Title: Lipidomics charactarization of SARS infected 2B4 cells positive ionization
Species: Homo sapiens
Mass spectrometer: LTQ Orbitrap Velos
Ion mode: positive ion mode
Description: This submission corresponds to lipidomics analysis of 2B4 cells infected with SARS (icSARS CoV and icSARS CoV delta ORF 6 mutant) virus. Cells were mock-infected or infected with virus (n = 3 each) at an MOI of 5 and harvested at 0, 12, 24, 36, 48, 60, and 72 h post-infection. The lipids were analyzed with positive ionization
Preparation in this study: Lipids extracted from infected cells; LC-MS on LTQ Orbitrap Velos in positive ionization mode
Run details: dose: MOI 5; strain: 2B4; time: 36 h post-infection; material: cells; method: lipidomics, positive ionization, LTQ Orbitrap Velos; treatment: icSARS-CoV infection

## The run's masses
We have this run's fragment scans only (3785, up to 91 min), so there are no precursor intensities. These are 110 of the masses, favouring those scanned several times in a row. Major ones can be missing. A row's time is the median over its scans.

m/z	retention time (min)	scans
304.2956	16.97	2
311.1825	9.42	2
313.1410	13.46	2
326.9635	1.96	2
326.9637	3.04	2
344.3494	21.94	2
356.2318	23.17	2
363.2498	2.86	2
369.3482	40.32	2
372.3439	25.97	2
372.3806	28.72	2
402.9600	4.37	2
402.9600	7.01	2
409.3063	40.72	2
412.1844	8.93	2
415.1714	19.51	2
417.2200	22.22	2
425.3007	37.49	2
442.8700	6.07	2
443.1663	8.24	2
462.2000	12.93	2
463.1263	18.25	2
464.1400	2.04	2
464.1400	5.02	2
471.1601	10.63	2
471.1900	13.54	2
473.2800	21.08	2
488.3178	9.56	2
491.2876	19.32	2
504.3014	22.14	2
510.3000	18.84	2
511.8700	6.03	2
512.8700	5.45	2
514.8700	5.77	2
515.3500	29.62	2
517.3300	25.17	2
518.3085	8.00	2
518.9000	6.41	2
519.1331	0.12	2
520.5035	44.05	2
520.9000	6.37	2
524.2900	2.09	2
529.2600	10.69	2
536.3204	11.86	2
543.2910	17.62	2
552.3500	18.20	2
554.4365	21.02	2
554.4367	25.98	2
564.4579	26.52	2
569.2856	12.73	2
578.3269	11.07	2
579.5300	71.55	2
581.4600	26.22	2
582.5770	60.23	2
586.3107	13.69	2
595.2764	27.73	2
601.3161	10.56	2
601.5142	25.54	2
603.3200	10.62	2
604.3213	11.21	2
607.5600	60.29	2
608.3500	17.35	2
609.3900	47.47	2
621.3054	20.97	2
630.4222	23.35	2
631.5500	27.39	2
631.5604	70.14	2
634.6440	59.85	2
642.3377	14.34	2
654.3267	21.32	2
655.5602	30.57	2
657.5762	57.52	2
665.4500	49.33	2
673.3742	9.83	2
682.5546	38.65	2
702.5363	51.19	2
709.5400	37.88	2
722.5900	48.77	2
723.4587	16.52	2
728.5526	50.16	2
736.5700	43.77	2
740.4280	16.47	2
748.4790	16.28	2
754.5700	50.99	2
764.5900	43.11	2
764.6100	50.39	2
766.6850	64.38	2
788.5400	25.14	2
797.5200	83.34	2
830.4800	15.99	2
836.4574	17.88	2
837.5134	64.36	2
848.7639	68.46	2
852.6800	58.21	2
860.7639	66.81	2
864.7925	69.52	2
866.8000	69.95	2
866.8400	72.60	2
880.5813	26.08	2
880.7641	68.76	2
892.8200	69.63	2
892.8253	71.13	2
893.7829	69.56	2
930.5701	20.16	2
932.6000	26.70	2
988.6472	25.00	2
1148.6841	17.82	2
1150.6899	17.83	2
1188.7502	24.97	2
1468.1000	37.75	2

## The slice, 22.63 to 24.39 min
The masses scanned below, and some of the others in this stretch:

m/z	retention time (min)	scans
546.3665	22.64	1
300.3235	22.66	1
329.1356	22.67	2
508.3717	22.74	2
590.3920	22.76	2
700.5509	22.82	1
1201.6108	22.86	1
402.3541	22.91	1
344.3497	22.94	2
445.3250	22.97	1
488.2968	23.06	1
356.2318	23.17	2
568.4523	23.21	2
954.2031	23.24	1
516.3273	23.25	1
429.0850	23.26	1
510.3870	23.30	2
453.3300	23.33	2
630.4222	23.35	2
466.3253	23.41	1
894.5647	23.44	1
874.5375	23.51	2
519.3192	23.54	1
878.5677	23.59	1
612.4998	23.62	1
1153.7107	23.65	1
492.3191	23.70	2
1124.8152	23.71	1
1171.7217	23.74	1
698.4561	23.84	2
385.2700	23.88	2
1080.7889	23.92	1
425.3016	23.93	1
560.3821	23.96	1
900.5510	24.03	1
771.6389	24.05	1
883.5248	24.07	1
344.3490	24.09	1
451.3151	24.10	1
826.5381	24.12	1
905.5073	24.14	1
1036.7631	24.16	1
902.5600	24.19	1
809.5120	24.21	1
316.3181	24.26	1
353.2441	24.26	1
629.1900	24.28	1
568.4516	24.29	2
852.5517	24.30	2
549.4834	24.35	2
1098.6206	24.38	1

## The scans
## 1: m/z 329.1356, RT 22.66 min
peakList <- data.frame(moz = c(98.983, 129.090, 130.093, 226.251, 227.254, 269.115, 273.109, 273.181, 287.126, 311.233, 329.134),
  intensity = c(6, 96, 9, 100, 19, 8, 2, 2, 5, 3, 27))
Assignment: Best ion formula, uncertain: C19H21O5+. This scan alone may not settle the call.

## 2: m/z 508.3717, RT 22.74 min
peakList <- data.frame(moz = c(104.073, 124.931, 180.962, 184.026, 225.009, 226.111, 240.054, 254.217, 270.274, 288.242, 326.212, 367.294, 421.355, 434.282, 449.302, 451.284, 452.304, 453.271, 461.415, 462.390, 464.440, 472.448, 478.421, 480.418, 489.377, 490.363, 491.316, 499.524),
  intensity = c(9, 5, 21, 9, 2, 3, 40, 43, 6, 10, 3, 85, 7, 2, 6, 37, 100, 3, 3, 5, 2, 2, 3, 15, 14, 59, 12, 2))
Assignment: Best ion formula, uncertain: C26H55NO6P+.

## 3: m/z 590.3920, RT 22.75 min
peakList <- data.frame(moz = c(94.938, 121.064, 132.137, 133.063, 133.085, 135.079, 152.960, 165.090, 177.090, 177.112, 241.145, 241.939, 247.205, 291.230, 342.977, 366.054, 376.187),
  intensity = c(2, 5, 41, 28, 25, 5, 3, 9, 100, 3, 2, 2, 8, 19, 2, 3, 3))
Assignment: Low-mass fragments fit 133.085 C6H13O3+, 132.137 C7H18NO+. Commonly read as 133.085 (polyethylene glycol unit), though other structures fit. Formula candidates: C34H57NO5P+ 0.25. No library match.

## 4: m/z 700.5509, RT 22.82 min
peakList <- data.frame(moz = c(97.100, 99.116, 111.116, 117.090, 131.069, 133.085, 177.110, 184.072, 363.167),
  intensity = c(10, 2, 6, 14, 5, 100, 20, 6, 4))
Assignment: Ion C36H78NO11+, likely [M+NH4]+ of C36H74O11; structure open. Estimated probability 0.99. Likely class: Organooxygen compounds.
Candidates for C36H74O11 [M+NH4]+, with the chance of each:
  CCCCCCCCCCCCCCCCOCCOCCOCCOCCOCCOCCOCCOCCOCCOCCO: 50%
  other: 50%
Peak formulas, by exact mass:
  97.100 C7H13+
  111.116 C8H15+
  117.090 C6H13O2+
  131.069 C6H11O3+
  133.085 C6H13O3+
  177.110 C8H17O4+

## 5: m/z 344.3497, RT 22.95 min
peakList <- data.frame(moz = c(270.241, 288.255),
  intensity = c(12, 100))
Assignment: Best ion formula, uncertain: C21H46NO2+. Much of the strong signal is not assigned to this ion.

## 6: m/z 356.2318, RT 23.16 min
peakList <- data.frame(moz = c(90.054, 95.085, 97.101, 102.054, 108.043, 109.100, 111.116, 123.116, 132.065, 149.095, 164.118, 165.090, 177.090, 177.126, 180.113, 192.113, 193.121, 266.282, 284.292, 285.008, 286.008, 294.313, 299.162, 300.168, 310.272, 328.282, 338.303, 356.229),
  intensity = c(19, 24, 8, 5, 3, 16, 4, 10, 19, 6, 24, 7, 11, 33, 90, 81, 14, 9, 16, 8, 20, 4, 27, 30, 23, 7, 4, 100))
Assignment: Low-mass fragments fit 149.095 C10H13O+, 132.065 C5H10NO3+, 123.116 C9H15+, 109.100 C8H13+, 102.054 C4H8NO2+, 97.101 C7H13+, 95.085 C7H11+, 90.054 C3H8NO2+. No formula scored well. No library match.

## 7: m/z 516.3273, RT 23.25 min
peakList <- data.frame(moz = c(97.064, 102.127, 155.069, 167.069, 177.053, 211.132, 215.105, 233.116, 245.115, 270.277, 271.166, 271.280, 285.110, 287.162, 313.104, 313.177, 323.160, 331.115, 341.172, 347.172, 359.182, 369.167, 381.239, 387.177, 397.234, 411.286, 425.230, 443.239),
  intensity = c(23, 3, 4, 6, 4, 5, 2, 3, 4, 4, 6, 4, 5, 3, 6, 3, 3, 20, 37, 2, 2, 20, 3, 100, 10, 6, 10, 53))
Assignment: The ion is C30H46NO6+. Estimated probability 0.92.
Peak formulas, by exact mass:
  97.064 C6H9O+
  155.069 C8H11O3+
  167.069 C9H11O3+
  177.053 C10H9O3+
  211.132 C12H19O3+
  270.277 C17H36NO+
  271.166 C18H23O2+
  285.110 C17H17O4+
  331.115 C18H19O6+
  341.172 C21H25O4+
  387.177 C22H27O6+
  397.234 C25H33O4+
  411.286 C27H39O3+
  443.239 C26H35O6+ loss of C4H11N

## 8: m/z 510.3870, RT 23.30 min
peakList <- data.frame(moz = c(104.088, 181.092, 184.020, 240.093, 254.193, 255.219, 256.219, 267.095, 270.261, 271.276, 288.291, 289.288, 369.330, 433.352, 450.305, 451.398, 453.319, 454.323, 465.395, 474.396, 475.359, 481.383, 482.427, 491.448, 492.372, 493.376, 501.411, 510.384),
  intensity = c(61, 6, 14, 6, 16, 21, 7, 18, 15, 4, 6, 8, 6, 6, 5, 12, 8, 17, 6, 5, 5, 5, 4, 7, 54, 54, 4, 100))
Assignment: The ion is C26H57NO6P+. This scan alone may not settle the call.

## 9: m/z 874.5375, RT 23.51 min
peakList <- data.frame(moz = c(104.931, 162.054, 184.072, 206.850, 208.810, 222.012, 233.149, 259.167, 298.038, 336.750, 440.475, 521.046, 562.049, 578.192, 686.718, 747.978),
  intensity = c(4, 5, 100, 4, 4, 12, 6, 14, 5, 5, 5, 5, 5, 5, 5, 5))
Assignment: Best ion formula, uncertain: C45H81NO13P+. This ion alone may not settle the call. Estimated probability 0.69.
Peak formulas, by exact mass:
  162.054 C9H8NO2+
  184.072 C5H15NO4P+
  259.167 C17H23O2+

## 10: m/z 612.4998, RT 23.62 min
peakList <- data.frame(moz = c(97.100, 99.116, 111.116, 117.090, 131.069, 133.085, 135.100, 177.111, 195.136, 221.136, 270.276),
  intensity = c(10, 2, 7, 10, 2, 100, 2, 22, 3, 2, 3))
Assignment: Ion C32H70NO9+, likely [M+NH4]+ of C32H66O9; structure open. Estimated probability 0.95. Likely class: Organooxygen compounds.
Candidates for C32H66O9 [M+NH4]+, with the chance of each:
  CCCCCCCCCCCCCCCCOCCOCCOCCOCCOCCOCCOCCOCCO: 50%
  other: 50%
Peak formulas, by exact mass:
  97.100 C7H13+
  111.116 C8H15+
  117.090 C6H13O2+

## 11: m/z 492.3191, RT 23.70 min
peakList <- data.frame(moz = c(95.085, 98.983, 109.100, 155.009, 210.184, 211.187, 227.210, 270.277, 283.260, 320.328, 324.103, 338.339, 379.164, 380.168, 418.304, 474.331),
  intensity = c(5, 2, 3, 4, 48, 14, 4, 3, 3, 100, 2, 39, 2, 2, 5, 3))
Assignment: Best ion formula, uncertain: C28H47NO4P+. This ion alone may not settle the call. Estimated probability 0.71.
Peak formulas, by exact mass:
  95.085 C7H11+
  210.184 C13H24NO+
  320.328 C22H42N+
  338.339 C22H44NO+

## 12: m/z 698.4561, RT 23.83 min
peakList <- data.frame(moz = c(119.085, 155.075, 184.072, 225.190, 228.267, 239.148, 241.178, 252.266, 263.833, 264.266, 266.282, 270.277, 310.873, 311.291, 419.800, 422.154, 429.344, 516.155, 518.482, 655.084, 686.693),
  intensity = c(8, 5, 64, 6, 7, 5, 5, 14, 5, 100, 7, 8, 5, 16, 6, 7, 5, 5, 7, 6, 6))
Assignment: Formula candidates: C41H64NO8+ 0.60. Top candidate: [M+H]+ of C41H63NO8. Under C41H64NO8+: fragment formulas: 311.291 C20H39O2+, 270.277 C17H36NO+, 266.282 C18H36N+, 264.266 C18H34N+, 252.266 C17H34N+, 241.178 C14H25O3+, 239.148 C10H23O6+, 228.267 C15H34N+, 119.085 C9H11+. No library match.

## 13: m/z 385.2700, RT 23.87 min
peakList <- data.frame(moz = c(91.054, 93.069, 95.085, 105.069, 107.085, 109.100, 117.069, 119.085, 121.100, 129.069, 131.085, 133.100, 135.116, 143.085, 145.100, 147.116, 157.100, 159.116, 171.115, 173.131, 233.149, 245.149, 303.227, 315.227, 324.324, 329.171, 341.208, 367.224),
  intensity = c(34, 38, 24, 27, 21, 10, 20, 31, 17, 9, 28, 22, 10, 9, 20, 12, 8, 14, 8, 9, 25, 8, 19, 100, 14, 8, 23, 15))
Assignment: The ion is C25H37O3+. Estimated probability 0.94.
Peak formulas, by exact mass:
  91.054 C7H7+
  93.069 C7H9+
  95.085 C7H11+
  105.069 C8H9+
  107.085 C8H11+
  109.100 C8H13+
  117.069 C9H9+
  119.085 C9H11+
  121.100 C9H13+
  129.069 C10H9+
  131.085 C10H11+
  133.100 C10H13+
  135.116 C10H15+
  143.085 C11H11+
  145.100 C11H13+
  147.116 C11H15+
  157.100 C12H13+
  159.116 C12H15+
  171.115 C13H15+
  173.131 C13H17+
  341.208 C22H29O3+ loss of C3H8

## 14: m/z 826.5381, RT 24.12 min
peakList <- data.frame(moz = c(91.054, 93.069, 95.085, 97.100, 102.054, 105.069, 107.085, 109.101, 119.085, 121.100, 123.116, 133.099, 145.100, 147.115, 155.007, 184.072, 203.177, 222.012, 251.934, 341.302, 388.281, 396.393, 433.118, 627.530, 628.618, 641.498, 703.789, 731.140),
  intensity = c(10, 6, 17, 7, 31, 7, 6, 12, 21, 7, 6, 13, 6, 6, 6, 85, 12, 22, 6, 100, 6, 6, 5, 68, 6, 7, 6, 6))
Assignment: Best ion formula, uncertain: C41H81NO13P+. This ion alone may not settle the call. Estimated probability 0.54.
Peak formulas, by exact mass:
  91.054 C7H7+
  93.069 C7H9+
  95.085 C7H11+
  97.100 C7H13+
  105.069 C8H9+
  107.085 C8H11+
  109.101 C8H13+
  119.085 C9H11+
  121.100 C9H13+
  123.116 C9H15+
  133.099 C10H13+
  145.100 C11H13+
  184.072 C5H15NO4P+
  203.177 C15H23+
  341.302 C21H41O3+
  388.281 C24H38NO3+

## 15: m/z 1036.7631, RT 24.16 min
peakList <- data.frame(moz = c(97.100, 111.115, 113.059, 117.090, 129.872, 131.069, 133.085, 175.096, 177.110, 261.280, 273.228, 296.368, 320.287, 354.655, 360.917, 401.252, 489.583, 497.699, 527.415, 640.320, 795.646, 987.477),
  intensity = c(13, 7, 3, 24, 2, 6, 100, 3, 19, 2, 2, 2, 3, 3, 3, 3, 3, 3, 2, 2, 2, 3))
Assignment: Ion C52H110NO18+, likely [M+NH4]+ of C52H106O18; structure open. Estimated probability 0.77.
Candidates for C52H106O18 [M+NH4]+, with the chance of each:
  CCCCCCCCCCCCCCCCCCOCCOCCOCCOCCOCCOCCOCCOCCOCCOCCOCCOCCOCCOCCOCCOCCOCCO: 48%
  other: 52%
Peak formulas, by exact mass:
  97.100 C7H13+
  111.115 C8H15+
  117.090 C6H13O2+
  131.069 C6H11O3+
  133.085 C6H13O3+
  177.110 C8H17O4+

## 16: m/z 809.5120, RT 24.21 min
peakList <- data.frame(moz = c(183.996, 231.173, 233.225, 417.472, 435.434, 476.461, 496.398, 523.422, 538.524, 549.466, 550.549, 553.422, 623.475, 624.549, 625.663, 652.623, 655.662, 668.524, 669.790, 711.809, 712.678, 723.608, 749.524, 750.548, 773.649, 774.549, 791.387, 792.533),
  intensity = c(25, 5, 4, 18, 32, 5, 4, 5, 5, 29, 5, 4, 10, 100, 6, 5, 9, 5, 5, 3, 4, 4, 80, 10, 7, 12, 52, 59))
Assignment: Best ion formula, uncertain: C41H78O13P+. This scan alone may not settle the call.

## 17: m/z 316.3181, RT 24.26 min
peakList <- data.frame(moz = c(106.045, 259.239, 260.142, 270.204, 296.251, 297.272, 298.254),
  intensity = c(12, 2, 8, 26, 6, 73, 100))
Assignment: Best ion formula, uncertain: C19H42NO2+. This scan alone may not settle the call.

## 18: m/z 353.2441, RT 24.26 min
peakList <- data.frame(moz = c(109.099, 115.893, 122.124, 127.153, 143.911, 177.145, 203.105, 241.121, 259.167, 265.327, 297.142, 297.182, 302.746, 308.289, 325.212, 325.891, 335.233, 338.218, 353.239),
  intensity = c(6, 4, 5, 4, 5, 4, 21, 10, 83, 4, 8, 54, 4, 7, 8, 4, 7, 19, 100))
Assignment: Neutral losses: C2H4 to 325.212, C4H8 to 297.182. Formula candidates: C24H33O2+ 0.88. Under C24H33O2+: fragments: 297.182 C20H25O2+, 259.167 C17H23O2+, 241.121 C16H17O2+, 203.105 C13H15O2+, 109.099 C8H13+. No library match.

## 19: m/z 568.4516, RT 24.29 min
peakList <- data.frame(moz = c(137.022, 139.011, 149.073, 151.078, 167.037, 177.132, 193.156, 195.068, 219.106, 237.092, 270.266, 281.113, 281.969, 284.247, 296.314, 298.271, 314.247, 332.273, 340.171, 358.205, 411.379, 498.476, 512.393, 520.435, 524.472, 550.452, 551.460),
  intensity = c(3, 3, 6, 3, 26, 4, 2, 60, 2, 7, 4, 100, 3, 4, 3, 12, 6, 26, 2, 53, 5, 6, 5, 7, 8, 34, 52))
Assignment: Best ion formula, uncertain: C33H62NO6+. This scan alone may not settle the call.

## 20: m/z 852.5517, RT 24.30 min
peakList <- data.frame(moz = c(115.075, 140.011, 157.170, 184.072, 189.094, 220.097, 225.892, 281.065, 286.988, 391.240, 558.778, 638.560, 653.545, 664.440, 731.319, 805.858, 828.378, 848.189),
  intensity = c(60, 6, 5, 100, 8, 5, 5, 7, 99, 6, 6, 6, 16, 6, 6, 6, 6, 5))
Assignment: Best ion formula, uncertain: C43H83NO13P+. This scan alone may not settle the call. Estimated probability 0.72.
Peak formulas, by exact mass:
  115.075 C6H11O2+
  184.072 C5H15NO4P+
  286.988 C9H5NO10+•
  391.240 C30H31+
  638.560 C39H77NO3P+

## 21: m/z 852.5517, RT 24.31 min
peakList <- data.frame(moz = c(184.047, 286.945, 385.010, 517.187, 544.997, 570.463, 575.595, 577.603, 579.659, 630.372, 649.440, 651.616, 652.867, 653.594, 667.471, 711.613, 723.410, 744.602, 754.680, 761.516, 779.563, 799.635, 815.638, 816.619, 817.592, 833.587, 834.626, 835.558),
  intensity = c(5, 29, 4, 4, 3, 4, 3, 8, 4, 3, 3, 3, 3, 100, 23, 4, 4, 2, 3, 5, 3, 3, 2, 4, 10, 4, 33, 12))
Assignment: Tentatively the lipid PI 34:2 (C43H79O13P, [M+NH4]+). This scan alone may not settle the call. Estimated probability 0.69.
Peak formulas, by exact mass:
  667.471 C38H67O9+

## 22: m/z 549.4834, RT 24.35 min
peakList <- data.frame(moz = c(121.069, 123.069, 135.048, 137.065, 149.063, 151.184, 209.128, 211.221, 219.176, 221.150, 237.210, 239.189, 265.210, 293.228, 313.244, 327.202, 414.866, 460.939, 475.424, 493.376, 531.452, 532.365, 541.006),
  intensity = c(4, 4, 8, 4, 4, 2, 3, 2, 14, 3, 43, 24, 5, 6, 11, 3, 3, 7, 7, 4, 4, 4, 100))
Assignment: The ion is C35H65O4+. This scan alone may not settle the call. Much of the strong signal is not assigned to this ion.

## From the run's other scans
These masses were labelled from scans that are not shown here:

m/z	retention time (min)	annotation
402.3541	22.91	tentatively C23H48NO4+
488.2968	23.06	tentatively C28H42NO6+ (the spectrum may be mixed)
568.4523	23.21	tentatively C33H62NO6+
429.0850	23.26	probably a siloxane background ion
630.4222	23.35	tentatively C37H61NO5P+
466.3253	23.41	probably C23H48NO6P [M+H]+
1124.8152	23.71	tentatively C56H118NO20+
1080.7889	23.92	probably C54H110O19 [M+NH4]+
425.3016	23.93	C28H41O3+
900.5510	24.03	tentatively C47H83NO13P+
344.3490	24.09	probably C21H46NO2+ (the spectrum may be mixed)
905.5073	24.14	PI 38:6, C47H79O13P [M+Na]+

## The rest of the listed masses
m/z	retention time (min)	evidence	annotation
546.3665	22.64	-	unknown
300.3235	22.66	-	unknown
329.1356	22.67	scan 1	tentatively C19H21O5+
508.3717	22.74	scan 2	tentatively C26H55NO6P+
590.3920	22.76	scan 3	unknown
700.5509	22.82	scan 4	probably C36H74O11 [M+NH4]+
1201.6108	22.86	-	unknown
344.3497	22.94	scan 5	tentatively C21H46NO2+ (the spectrum may be mixed)
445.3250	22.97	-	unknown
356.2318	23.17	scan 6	unknown
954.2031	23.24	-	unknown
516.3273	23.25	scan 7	C30H46NO6+
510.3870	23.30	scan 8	probably C26H57NO6P+
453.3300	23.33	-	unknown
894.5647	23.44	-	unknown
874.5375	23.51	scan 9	tentatively C45H81NO13P+
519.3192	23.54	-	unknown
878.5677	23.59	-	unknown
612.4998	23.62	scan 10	probably C32H66O9 [M+NH4]+
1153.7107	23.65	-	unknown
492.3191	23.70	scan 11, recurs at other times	tentatively C28H47NO4P+ (perhaps background, or a peak's tail)
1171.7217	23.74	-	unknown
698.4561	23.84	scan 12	unknown
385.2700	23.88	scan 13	C25H37O3+
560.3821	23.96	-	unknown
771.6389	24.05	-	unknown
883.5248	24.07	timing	probably [M+H]+ of the molecule that gives 905.5073 (PI 38:6)
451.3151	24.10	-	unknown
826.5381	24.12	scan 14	tentatively C41H81NO13P+
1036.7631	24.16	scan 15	probably C52H106O18 [M+NH4]+
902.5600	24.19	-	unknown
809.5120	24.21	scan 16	tentatively C41H78O13P+
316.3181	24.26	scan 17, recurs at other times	tentatively C19H42NO2+ (perhaps background, or a peak's tail)
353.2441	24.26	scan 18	unknown
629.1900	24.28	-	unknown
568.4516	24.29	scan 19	tentatively C33H62NO6+
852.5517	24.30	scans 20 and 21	tentatively PI 34:2, C43H79O13P [M+NH4]+
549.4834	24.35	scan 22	probably C35H65O4+ (the spectrum may be mixed)
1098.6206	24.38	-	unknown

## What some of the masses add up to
- At 24.14 min, 2 masses probably come from one molecule, PI 38:6 (C47H79O13P): 905.5073 [M+Na]+ and 883.5248 [M+H]+.